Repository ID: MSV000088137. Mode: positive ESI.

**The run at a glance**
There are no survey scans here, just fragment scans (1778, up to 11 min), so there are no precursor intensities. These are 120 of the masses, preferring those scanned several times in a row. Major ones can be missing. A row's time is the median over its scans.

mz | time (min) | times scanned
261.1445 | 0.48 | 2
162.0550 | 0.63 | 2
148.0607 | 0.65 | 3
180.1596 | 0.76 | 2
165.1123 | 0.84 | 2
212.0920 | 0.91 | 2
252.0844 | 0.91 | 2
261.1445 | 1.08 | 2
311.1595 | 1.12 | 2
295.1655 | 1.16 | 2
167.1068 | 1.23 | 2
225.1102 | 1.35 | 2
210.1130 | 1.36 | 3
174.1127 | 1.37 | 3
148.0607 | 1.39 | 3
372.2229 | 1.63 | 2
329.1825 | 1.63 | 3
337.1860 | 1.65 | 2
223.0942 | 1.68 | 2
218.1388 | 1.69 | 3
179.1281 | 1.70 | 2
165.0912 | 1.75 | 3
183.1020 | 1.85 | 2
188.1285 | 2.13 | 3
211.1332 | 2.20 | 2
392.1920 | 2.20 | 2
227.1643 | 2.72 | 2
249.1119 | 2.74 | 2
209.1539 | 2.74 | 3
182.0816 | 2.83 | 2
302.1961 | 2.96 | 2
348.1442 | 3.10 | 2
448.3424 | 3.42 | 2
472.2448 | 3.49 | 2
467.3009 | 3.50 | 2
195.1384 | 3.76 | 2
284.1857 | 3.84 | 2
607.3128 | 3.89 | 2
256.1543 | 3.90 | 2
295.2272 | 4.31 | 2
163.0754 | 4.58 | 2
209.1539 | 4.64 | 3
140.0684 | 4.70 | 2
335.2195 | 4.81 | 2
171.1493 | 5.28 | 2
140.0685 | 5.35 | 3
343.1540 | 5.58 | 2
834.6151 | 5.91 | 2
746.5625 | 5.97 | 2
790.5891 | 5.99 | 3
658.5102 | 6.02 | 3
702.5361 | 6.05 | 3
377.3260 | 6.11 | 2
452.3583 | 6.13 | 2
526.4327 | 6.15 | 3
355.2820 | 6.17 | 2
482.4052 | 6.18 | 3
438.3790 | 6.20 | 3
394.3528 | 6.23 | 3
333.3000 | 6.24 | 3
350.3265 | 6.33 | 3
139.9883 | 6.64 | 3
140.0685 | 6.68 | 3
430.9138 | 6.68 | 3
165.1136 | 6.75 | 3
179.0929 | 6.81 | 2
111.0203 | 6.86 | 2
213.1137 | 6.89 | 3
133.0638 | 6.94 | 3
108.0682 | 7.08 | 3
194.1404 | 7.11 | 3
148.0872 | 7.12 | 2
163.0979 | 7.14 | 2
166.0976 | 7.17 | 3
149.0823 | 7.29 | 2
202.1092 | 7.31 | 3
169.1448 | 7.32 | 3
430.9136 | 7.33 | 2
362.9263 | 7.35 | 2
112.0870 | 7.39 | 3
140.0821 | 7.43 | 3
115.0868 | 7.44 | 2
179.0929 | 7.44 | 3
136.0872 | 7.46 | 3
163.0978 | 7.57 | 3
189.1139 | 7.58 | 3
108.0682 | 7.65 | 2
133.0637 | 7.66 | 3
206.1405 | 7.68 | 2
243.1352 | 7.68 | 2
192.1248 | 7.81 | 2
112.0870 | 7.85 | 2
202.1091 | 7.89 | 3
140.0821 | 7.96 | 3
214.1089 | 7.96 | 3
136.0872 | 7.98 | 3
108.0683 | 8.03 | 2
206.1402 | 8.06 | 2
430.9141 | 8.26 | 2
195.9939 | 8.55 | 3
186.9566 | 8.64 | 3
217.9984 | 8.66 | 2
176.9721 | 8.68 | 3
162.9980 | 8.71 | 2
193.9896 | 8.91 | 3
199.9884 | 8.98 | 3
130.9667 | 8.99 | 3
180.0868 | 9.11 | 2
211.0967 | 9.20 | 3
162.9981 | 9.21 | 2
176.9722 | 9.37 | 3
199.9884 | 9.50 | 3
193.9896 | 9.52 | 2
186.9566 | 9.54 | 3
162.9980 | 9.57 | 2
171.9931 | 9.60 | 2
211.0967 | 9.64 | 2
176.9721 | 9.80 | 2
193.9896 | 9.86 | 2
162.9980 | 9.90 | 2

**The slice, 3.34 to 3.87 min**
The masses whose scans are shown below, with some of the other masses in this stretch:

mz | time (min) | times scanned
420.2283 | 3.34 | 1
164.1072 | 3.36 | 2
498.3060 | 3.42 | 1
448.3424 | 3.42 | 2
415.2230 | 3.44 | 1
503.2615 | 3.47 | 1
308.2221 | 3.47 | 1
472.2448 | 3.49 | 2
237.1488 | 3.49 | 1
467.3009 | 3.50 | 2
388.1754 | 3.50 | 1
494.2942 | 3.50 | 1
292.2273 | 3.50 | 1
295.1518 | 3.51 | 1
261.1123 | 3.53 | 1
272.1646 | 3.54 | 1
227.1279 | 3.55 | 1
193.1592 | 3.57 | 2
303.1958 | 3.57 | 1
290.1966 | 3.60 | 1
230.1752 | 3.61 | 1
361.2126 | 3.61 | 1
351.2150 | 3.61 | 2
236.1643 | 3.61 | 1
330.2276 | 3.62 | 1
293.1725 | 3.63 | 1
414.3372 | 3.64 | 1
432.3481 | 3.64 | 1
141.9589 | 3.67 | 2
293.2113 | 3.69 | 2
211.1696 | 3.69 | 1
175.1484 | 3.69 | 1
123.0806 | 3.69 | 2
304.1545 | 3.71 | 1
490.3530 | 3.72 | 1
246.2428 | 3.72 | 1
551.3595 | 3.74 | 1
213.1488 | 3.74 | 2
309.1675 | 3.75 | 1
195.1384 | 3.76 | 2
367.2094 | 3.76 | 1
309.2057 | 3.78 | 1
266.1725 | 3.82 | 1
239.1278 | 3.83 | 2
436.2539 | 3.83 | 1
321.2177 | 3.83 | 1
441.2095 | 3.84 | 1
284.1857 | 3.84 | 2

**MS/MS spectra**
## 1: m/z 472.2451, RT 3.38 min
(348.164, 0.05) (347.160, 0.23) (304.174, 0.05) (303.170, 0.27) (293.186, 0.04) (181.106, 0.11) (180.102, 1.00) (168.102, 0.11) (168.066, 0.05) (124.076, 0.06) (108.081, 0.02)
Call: Best ion formula, uncertain: C25H34N3O6+. A better scan would help confirm this. Confidence 0.67.
Assigned peaks: 124.076 C7H10NO+; 168.066 C8H10NO3+; 168.102 C9H14NO2+; 180.102 C10H14NO2+; 303.170 C17H23N2O3+; 347.160 C18H23N2O5+

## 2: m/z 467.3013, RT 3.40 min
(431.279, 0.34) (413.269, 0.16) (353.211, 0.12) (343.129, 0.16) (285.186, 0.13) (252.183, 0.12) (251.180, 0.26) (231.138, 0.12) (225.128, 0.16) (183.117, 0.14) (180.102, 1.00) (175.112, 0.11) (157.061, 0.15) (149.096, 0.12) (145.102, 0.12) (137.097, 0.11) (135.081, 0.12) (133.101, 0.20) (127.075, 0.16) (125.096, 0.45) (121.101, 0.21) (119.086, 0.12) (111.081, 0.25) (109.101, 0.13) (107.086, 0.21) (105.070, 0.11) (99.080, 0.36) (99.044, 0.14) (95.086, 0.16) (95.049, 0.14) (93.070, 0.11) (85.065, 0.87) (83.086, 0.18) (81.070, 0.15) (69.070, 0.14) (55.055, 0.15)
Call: The ion is C26H43O7+. A better scan would help confirm this. Confidence 0.91.
Assigned peaks: 55.055 C4H7+; 69.070 C5H9+; 81.070 C6H9+; 83.086 C6H11+; 85.065 C5H9O+; 93.070 C7H9+; 95.049 C6H7O+; 95.086 C7H11+; 99.044 C5H7O2+; 99.080 C6H11O+; 105.070 C8H9+; 107.086 C8H11+; 109.101 C8H13+; 111.081 C7H11O+; 119.086 C9H11+; 121.101 C9H13+; 125.096 C8H13O+; 127.075 C7H11O2+; 133.101 C10H13+; 135.081 C9H11O+; 137.097 C9H13O+; 145.102 C11H13+; 149.096 C10H13O+; 175.112 C12H15O+; 183.117 C14H15+; 225.128 C16H17O+; 231.138 C15H19O2+; 251.180 C19H23+; 353.211 C23H29O3+; 413.269 C26H37O4+ (3 H2O lost); 431.279 C26H39O5+ (2 H2O lost)

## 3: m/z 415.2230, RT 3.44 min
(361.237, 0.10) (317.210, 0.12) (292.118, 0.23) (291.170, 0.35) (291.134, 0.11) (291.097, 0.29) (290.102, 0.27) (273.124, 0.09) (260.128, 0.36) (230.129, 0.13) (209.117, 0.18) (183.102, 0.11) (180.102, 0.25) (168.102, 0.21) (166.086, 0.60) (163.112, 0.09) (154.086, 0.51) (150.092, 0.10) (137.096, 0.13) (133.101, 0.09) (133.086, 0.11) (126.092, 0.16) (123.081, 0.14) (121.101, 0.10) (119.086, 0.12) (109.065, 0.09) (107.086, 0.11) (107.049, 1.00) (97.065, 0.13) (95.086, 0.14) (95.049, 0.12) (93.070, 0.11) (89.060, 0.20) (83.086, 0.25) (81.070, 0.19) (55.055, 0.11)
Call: Best ion formula, uncertain: C23H31N2O5+. Confidence 0.61.
Assigned peaks: 55.055 C4H7+; 81.070 C6H9+; 83.086 C6H11+; 93.070 C7H9+; 95.049 C6H7O+; 95.086 C7H11+; 97.065 C6H9O+; 107.049 C7H7O+; 107.086 C8H11+; 109.065 C7H9O+; 119.086 C9H11+; 121.101 C9H13+; 123.081 C8H11O+; 126.092 C7H12NO+; 133.101 C10H13+; 137.096 C9H13O+; 150.092 C9H12NO+; 154.086 C8H12NO2+; 163.112 C11H15O+; 166.086 C9H12NO2+; 168.102 C9H14NO2+; 180.102 C10H14NO2+; 183.102 C10H15O3+; 209.117 C12H17O3+; 260.128 C15H18NO3+; 273.124 C15H17N2O3+; 290.102 C15H16NO5+; 291.097 C14H15N2O5+; 291.134 C15H19N2O4+; 291.170 C16H23N2O3+; 292.118 C15H18NO5+

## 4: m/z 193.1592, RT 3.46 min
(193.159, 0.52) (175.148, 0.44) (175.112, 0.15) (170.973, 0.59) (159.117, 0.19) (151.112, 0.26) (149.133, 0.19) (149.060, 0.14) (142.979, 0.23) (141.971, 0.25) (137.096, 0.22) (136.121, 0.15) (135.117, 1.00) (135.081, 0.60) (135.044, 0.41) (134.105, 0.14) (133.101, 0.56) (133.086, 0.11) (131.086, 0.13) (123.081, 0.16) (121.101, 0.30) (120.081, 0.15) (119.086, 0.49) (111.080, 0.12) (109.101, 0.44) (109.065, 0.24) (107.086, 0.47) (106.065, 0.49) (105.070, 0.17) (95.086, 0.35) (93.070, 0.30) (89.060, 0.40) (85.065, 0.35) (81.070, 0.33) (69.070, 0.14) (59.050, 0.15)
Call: Mass differences fit H2O to 175.148, C3H6 to 151.112, C4H8 to 137.096. Fragments with one fitting formula: 151.112 C10H15O+, 149.133 C11H17+, 137.096 C9H13O+, 135.117 C10H15+, 135.081 C9H11O+, 133.101 C10H13+, 123.081 C8H11O+, 121.101 C9H13+, 120.081 C8H10N+, 119.086 C9H11+, 111.080 C7H11O+, 109.101 C8H13+, 109.065 C7H9O+, 107.086 C8H11+, 105.070 C8H9+, 95.086 C7H11+, 93.070 C7H9+, 85.065 C5H9O+, 81.070 C6H9+, 69.070 C5H9+, 59.050 C3H7O+. No confident formula. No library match.

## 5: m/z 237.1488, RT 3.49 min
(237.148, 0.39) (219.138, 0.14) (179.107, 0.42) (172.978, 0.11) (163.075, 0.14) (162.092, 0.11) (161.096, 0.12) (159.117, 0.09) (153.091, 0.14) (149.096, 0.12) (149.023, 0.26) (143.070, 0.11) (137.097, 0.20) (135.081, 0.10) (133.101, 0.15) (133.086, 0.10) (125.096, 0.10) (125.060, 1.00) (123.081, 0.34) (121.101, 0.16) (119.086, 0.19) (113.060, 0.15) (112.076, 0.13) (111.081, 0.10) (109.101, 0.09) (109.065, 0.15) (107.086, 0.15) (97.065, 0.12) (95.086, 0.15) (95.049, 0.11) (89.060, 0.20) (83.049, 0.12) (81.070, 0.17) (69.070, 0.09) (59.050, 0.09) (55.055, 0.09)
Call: The ion is C14H21O3+. Confidence 1.00.
Assigned peaks: 55.055 C4H7+; 59.050 C3H7O+; 69.070 C5H9+; 81.070 C6H9+; 83.049 C5H7O+; 95.049 C6H7O+; 95.086 C7H11+; 97.065 C6H9O+; 107.086 C8H11+; 109.065 C7H9O+; 109.101 C8H13+; 111.081 C7H11O+; 113.060 C6H9O2+; 119.086 C9H11+; 121.101 C9H13+; 123.081 C8H11O+; 125.060 C7H9O2+; 125.096 C8H13O+; 133.101 C10H13+; 135.081 C9H11O+; 137.097 C9H13O+; 143.070 C7H11O3+ (C7H10 lost); 149.096 C10H13O+ (C4H8O2 lost); 153.091 C9H13O2+ (C5H8O lost); 159.117 C12H15+ (C2H6O3 lost); 161.096 C11H13O+ (C3H8O2 lost); 163.075 C10H11O2+ (C4H10O lost); 179.107 C11H15O2+ (C3H6O lost); 219.138 C14H19O2+ (H2O lost); 237.148 C14H21O3+ precursor

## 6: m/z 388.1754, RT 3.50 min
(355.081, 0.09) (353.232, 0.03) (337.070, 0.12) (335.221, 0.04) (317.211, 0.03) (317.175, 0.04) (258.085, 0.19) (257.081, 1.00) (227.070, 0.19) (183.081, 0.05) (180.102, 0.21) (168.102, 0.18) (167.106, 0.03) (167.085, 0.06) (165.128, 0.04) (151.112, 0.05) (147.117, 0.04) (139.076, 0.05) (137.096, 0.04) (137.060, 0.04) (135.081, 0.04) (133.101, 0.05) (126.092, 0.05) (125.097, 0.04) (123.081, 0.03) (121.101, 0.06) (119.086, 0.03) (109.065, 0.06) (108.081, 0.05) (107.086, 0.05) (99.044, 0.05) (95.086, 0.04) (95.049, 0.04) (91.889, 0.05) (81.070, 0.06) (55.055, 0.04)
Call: The ion is C21H26NO6+. Confidence 0.95.
Assigned peaks: 81.070 C6H9+; 99.044 C5H7O2+; 107.086 C8H11+; 109.065 C7H9O+; 121.101 C9H13+; 133.101 C10H13+; 137.096 C9H13O+; 139.076 C8H11O2+; 151.112 C10H15O+; 167.085 C13H11+; 168.102 C9H14NO2+; 180.102 C10H14NO2+; 183.081 C13H11O+; 227.070 C14H11O3+; 257.081 C15H13O4+; 317.175 C19H25O4+ (C2HNO2 lost)

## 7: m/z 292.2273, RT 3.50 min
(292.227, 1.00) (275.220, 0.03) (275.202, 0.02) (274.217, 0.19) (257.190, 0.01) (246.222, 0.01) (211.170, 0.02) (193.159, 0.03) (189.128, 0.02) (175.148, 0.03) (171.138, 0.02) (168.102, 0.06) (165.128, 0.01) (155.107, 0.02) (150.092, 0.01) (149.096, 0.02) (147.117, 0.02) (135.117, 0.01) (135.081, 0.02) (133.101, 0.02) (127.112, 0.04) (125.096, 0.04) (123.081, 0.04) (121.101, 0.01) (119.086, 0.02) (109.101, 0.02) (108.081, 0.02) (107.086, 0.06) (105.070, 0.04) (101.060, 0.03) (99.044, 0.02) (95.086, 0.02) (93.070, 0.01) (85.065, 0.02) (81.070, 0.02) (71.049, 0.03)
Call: C18H30NO2+; most likely C18H29NO2 as [M+H]+. No structure assigned. Confidence 0.85.
Assigned peaks: 71.049 C4H7O+; 81.070 C6H9+; 85.065 C5H9O+; 93.070 C7H9+; 95.086 C7H11+; 99.044 C5H7O2+; 101.060 C5H9O2+; 105.070 C8H9+; 107.086 C8H11+; 108.081 C7H10N+; 109.101 C8H13+; 119.086 C9H11+; 121.101 C9H13+; 123.081 C8H11O+; 125.096 C8H13O+; 127.112 C8H15O+; 133.101 C10H13+; 135.081 C9H11O+; 135.117 C10H15+; 147.117 C11H15+; 149.096 C10H13O+; 150.092 C9H12NO+; 155.107 C9H15O2+; 165.128 C11H17O+; 168.102 C9H14NO2+; 171.138 C10H19O2+; 175.148 C13H19+; 189.128 C13H17O+; 193.159 C13H21O+ (C5H9NO lost); 211.170 C13H23O2+ (C5H7N lost); 246.222 C17H28N+ (CH2O2 lost); 257.190 C18H25O+ (H2O + NH3 lost); 274.217 C18H28NO+ (H2O lost); 275.202 C18H27O2+ (NH3 lost); 292.227 C18H30NO2+ precursor

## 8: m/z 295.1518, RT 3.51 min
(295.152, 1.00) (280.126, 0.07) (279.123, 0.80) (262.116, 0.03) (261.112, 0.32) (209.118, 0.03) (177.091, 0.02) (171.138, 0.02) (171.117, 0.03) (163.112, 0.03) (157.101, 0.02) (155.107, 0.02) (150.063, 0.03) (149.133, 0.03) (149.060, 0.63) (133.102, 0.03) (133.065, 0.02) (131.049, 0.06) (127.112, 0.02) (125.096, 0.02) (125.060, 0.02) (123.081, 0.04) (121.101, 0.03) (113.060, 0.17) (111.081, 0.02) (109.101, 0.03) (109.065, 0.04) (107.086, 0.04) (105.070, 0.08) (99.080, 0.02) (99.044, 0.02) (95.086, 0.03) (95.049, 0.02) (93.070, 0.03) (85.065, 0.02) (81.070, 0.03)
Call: The ion is C14H24NaO5+. This ion alone may not settle the call.

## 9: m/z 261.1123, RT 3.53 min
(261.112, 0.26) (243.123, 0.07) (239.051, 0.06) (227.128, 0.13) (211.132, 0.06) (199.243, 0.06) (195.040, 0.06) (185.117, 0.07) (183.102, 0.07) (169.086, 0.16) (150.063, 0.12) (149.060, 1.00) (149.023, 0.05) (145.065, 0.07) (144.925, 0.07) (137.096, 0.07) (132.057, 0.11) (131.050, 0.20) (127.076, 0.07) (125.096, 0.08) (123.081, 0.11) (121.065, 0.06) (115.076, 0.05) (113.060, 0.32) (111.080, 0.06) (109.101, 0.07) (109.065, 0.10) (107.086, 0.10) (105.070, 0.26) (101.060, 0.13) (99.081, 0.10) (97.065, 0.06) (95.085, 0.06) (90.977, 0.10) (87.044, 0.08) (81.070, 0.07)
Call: C15H17O4+; most likely C15H16O4 as [M+H]+. No structure assigned. Confidence 0.84.
Candidates for C15H16O4 [M+H]+, with the chance of each: 8% (2-ethyl-5-oxooxolan-2-yl) 4-ethenylbenzoate, C=Cc1ccc(C(=O)OC2(CC)CCC(=O)O2)cc1; 7% (3-methyl-6-oxooxan-3-yl) 4-ethenylbenzoate, C=Cc1ccc(C(=O)OC2(C)CCC(=O)OC2)cc1; 5% (4-methyl-2-oxooxan-4-yl) 4-ethenylbenzoate, C=Cc1ccc(C(=O)OC2(C)CCOC(=O)C2)cc1; 3% (4,4-dimethyl-2-oxooxolan-3-yl) 4-ethenylbenzoate, C=Cc1ccc(C(=O)OC2C(=O)OCC2(C)C)cc1; 77% something else
Assigned peaks: 81.070 C6H9+; 87.044 C4H7O2+; 95.085 C7H11+; 97.065 C6H9O+; 99.081 C6H11O+; 101.060 C5H9O2+; 105.070 C8H9+; 107.086 C8H11+; 109.065 C7H9O+; 109.101 C8H13+; 111.080 C7H11O+; 113.060 C6H9O2+; 115.076 C6H11O2+; 121.065 C8H9O+; 123.081 C8H11O+; 125.096 C8H13O+; 127.076 C7H11O2+; 131.050 C9H7O+; 132.057 C9H8O+•; 137.096 C9H13O+; 145.065 C10H9O+; 149.023 C8H5O3+; 149.060 C9H9O2+; 169.086 C9H13O3+ (C6H4O lost); 261.112 C15H17O4+ precursor

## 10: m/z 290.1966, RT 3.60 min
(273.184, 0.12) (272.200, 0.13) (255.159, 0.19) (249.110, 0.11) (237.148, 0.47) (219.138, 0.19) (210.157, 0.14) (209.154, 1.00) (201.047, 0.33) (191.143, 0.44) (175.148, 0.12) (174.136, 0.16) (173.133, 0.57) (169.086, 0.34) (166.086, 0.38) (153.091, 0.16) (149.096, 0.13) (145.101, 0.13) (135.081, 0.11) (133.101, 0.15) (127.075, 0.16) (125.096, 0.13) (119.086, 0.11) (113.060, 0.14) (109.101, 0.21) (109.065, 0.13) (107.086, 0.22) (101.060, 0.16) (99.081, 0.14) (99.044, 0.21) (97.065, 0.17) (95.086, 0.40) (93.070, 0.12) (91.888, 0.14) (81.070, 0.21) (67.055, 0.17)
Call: C14H28NO5+; most likely C14H24O5 as [M+NH4]+. No structure assigned. Confidence 0.95.
Assigned peaks: 67.055 C5H7+; 81.070 C6H9+; 93.070 C7H9+; 95.086 C7H11+; 97.065 C6H9O+; 99.044 C5H7O2+; 99.081 C6H11O+; 101.060 C5H9O2+; 107.086 C8H11+; 109.065 C7H9O+; 109.101 C8H13+; 113.060 C6H9O2+; 119.086 C9H11+; 125.096 C8H13O+; 127.075 C7H11O2+; 133.101 C10H13+; 135.081 C9H11O+; 145.101 C11H13+; 149.096 C10H13O+; 153.091 C9H13O2+; 173.133 C13H17+; 175.148 C13H19+; 191.143 C13H19O+; 209.154 C13H21O2+; 219.138 C14H19O2+; 237.148 C14H21O3+ (2 H2O + NH3 lost); 255.159 C14H23O4+ (H2O + NH3 lost)

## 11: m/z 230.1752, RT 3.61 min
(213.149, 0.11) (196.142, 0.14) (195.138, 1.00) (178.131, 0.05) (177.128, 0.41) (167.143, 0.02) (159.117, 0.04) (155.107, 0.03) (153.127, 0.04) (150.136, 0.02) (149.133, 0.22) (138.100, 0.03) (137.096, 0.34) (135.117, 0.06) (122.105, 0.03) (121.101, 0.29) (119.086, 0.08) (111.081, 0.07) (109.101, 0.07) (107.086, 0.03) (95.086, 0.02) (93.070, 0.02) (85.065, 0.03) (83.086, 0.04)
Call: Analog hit: 2-((1S)-1-Hydroxypentyl)-4-methoxy-2,3-dihydropyran-6-one | CCCCC(O)C1CC(OC)=CC(=O)O1 | [M+NH4]+ | delta -1.9793 | +CH2 -O. Likely C12H20O3, observed as [M+NH4]+. The link is tentative.
Assigned peaks: 83.086 C6H11+; 85.065 C5H9O+; 93.070 C7H9+; 95.086 C7H11+; 107.086 C8H11+; 109.101 C8H13+; 111.081 C7H11O+; 119.086 C9H11+; 121.101 C9H13+; 135.117 C10H15+; 137.096 C9H13O+; 149.133 C11H17+; 153.127 C10H17O+ (C2H7NO2 lost); 155.107 C9H15O2+ (C3H9NO lost); 167.143 C11H19O+ (CH5NO2 lost); 177.128 C12H17O+ (2 H2O + NH3 lost); 195.138 C12H19O2+ (H2O + NH3 lost); 213.149 C12H21O3+ (NH3 lost)

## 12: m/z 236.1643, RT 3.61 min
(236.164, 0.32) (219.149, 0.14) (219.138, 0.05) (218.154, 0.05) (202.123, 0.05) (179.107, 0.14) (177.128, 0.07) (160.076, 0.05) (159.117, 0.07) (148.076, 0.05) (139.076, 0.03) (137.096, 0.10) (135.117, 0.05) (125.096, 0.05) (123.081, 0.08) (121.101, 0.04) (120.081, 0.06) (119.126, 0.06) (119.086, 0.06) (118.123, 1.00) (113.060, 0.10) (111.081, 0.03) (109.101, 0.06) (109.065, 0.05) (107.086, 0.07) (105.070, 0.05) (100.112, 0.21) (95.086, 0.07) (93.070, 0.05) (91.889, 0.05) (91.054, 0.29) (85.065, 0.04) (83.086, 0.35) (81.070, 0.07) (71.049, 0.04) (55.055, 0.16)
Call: C14H22NO2+; most likely C14H21NO2 as [M+H]+. No structure assigned. Confidence 0.94.
Candidates for C14H21NO2 [M+H]+, with the chance of each: 10% N-(1-hydroxy-4-methylpentan-2-yl)-2-phenylacetamide, CC(C)CC(CO)NC(=O)Cc1ccccc1; 90% something else
Assigned peaks: 55.055 C4H7+; 71.049 C4H7O+; 81.070 C6H9+; 83.086 C6H11+; 85.065 C5H9O+; 91.054 C7H7+; 93.070 C7H9+; 95.086 C7H11+; 100.112 C6H14N+; 105.070 C8H9+; 107.086 C8H11+; 109.065 C7H9O+; 109.101 C8H13+; 113.060 C6H9O2+; 118.123 C6H16NO+; 119.086 C9H11+; 120.081 C8H10N+; 121.101 C9H13+; 123.081 C8H11O+; 125.096 C8H13O+; 135.117 C10H15+; 137.096 C9H13O+ (C5H9NO lost); 148.076 C9H10NO+ (C5H12O lost); 159.117 C12H15+ (C2H7NO2 lost); 177.128 C12H17O+ (C2H5NO lost); 179.107 C11H15O2+ (C3H7N lost); 202.123 C13H16NO+; 218.154 C14H20NO+ (H2O lost); 219.138 C14H19O2+ (NH3 lost); 236.164 C14H22NO2+ precursor

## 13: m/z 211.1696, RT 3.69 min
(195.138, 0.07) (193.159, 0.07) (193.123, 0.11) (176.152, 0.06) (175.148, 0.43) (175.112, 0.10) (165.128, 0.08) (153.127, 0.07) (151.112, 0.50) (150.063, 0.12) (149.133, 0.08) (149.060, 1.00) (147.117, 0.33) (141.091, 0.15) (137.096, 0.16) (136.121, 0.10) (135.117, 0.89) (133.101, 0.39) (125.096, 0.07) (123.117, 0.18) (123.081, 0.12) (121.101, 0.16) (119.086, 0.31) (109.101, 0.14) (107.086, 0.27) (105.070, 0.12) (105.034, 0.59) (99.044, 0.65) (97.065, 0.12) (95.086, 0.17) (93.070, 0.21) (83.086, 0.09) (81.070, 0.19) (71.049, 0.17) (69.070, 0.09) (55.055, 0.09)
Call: C13H23O2+; most likely C13H22O2 as [M+H]+. No structure assigned. Confidence 0.98.
Assigned peaks: 55.055 C4H7+; 69.070 C5H9+; 71.049 C4H7O+; 81.070 C6H9+; 83.086 C6H11+; 93.070 C7H9+; 95.086 C7H11+; 97.065 C6H9O+; 99.044 C5H7O2+; 105.070 C8H9+; 107.086 C8H11+; 109.101 C8H13+; 121.101 C9H13+ (C4H10O2 lost); 123.081 C8H11O+ (C5H12O lost); 123.117 C9H15+ (C4H8O2 lost); 125.096 C8H13O+ (C5H10O lost); 133.101 C10H13+; 135.117 C10H15+ (C3H8O2 lost); 137.096 C9H13O+ (C4H10O lost); 141.091 C8H13O2+ (C5H10 lost); 147.117 C11H15+; 149.133 C11H17+ (C2H6O2 lost); 151.112 C10H15O+ (C3H8O lost); 153.127 C10H17O+ (C3H6O lost); 165.128 C11H17O+ (C2H6O lost); 175.148 C13H19+ (2 H2O lost); 193.159 C13H21O+ (H2O lost); 195.138 C12H19O2+ (CH4 lost)

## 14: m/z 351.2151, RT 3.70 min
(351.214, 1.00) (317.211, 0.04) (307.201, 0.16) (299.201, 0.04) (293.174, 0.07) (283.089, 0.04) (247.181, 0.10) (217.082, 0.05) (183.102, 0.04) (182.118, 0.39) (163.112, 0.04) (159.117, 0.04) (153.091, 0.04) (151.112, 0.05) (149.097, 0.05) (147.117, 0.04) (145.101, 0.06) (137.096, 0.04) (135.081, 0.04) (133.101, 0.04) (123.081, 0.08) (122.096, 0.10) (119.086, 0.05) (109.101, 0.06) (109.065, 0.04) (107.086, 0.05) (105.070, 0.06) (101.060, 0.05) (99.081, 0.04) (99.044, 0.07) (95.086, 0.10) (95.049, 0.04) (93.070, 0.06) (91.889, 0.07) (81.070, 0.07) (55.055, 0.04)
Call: Fragments with one fitting formula: 159.117 C12H15+, 151.112 C10H15O+, 149.097 C10H13O+, 147.117 C11H15+, 145.101 C11H13+, 137.096 C9H13O+, 135.081 C9H11O+, 133.101 C10H13+, 123.081 C8H11O+, 122.096 C8H12N+, 119.086 C9H11+, 109.101 C8H13+, 109.065 C7H9O+, 107.086 C8H11+, 105.070 C8H9+, 101.060 C5H9O2+, 99.081 C6H11O+, 99.044 C5H7O2+, 95.086 C7H11+, 95.049 C6H7O+, 93.070 C7H9+, 81.070 C6H9+, 55.055 C4H7+. No confident formula. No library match.

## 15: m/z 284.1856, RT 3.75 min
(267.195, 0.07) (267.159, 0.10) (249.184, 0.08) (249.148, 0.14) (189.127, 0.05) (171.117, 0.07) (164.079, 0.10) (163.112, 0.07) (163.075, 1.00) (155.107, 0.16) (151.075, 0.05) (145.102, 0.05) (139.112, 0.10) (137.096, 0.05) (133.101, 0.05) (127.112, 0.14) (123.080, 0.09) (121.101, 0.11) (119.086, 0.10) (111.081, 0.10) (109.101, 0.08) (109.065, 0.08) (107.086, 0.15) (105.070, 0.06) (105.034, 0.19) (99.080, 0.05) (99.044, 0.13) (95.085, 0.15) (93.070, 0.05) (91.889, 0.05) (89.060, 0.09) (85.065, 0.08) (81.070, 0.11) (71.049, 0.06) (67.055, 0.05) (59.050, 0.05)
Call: C15H26NO4+; most likely C15H22O4 as [M+NH4]+. No structure assigned. Confidence 0.92.
Assigned peaks: 59.050 C3H7O+; 67.055 C5H7+; 71.049 C4H7O+; 81.070 C6H9+; 85.065 C5H9O+; 93.070 C7H9+; 95.085 C7H11+; 99.044 C5H7O2+; 99.080 C6H11O+; 105.034 C7H5O+; 105.070 C8H9+; 107.086 C8H11+; 109.065 C7H9O+; 109.101 C8H13+; 111.081 C7H11O+; 119.086 C9H11+; 121.101 C9H13+; 123.080 C8H11O+; 127.112 C8H15O+; 133.101 C10H13+; 137.096 C9H13O+; 139.112 C9H15O+; 145.102 C11H13+; 151.075 C9H11O2+; 155.107 C9H15O2+; 163.112 C11H15O+; 171.117 C13H15+; 189.127 C13H17O+; 249.148 C15H21O3+ (H2O + NH3 lost); 267.159 C15H23O4+ (NH3 lost)

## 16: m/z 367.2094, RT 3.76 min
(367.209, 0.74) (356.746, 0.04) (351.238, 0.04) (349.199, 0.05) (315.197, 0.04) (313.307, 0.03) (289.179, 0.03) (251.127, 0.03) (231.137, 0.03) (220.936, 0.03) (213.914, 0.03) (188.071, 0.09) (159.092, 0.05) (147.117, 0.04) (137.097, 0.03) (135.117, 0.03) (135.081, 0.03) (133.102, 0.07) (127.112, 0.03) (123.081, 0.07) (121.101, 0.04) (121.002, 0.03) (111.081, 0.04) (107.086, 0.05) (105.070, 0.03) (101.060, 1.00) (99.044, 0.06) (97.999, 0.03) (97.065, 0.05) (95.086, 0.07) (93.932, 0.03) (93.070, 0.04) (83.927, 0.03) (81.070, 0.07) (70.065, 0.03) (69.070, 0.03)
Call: Best ion formula, uncertain: C18H32NaO6+. Confidence 0.54.
Candidates for C18H32O6 [M+Na]+, with the chance of each: 8% triethyl nonane-1,1,7-tricarboxylate, CCOC(=O)C(CC)CCCCCC(C(=O)OCC)C(=O)OCC; 92% something else
Assigned peaks: 81.070 C6H9+; 95.086 C7H11+; 97.065 C6H9O+; 99.044 C5H7O2+; 101.060 C5H9O2+; 107.086 C8H11+; 123.081 C8H11O+; 133.102 C10H13+; 147.117 C11H15+; 349.199 C18H30NaO5+ (H2O lost); 367.209 C18H32NaO6+ precursor

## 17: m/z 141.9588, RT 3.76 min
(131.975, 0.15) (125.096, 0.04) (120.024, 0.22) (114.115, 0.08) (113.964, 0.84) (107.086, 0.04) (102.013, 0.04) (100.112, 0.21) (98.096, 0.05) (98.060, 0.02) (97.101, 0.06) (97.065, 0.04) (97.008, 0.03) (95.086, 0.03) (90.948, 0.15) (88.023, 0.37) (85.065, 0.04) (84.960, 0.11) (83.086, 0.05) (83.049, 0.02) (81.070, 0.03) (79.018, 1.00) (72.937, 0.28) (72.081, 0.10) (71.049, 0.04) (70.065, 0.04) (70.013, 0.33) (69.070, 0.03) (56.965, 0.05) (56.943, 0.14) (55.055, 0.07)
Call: Reads as iron adduct ion (FeC3H4NO2+). Confidence 0.97.

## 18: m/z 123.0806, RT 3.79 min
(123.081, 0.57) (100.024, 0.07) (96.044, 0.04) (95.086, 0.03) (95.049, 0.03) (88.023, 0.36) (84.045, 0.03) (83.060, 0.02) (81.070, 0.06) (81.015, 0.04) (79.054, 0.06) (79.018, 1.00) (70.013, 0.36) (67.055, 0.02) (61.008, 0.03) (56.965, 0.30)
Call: C8H11O+; most likely C8H10O as [M+H]+. No structure assigned.

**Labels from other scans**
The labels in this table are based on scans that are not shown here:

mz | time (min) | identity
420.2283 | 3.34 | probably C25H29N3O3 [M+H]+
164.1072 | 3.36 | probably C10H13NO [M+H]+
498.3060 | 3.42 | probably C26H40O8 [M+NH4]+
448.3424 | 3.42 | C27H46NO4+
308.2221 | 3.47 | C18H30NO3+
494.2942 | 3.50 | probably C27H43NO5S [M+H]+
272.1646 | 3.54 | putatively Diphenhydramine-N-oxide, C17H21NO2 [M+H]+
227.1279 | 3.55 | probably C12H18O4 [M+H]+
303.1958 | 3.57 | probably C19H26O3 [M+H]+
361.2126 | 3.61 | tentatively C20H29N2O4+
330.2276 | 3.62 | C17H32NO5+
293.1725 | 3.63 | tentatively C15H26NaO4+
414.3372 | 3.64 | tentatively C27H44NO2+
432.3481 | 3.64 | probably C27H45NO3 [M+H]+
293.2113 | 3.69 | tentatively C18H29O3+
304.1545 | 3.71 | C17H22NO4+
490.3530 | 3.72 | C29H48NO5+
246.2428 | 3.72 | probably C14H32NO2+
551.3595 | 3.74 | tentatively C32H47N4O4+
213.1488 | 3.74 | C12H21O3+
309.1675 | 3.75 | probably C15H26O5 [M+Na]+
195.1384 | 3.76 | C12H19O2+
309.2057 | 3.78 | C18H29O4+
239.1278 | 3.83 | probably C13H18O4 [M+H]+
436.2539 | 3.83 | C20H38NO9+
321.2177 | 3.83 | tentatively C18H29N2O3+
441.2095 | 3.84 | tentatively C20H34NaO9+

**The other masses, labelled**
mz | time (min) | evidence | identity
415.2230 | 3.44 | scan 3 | tentatively C23H31N2O5+
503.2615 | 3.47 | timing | probably [M+Na]+ of the molecule that gives 498.3060 (C26H40O8)
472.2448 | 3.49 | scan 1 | tentatively C25H34N3O6+
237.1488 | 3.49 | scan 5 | C14H21O3+
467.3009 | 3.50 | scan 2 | probably C26H43O7+
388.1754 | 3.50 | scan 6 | C21H26NO6+
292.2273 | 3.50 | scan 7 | probably C18H29NO2 [M+H]+
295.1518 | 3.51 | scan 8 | probably C14H24NaO5+
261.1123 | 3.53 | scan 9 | probably C15H16O4 [M+H]+
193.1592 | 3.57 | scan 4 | unlabelled
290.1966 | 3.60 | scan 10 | probably C14H24O5 [M+NH4]+
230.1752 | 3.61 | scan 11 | probably C12H20O3 [M+NH4]+
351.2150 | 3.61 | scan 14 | unlabelled
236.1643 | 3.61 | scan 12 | probably C14H21NO2 [M+H]+
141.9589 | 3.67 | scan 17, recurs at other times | probably an iron adduct ion (perhaps background, or a peak's tail)
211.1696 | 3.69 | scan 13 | probably C13H22O2 [M+H]+
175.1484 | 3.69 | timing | probably [M+H-2H2O]+ of the molecule that gives 211.1696 (C13H22O2)
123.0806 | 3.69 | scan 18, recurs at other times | probably C8H10O [M+H]+ (perhaps background, or a peak's tail)
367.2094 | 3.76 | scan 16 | tentatively C18H32NaO6+
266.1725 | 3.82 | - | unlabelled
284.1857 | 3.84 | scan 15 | probably C15H22O4 [M+NH4]+

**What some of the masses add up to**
- At 3.42 min, 2 masses probably come from one molecule, C26H40O8: 498.3060 [M+NH4]+ and 503.2615 [M+Na]+.
- At 3.69 min, 2 masses probably come from one molecule, C13H22O2: 211.1696 [M+H]+ and 175.1484 [M+H-2H2O]+.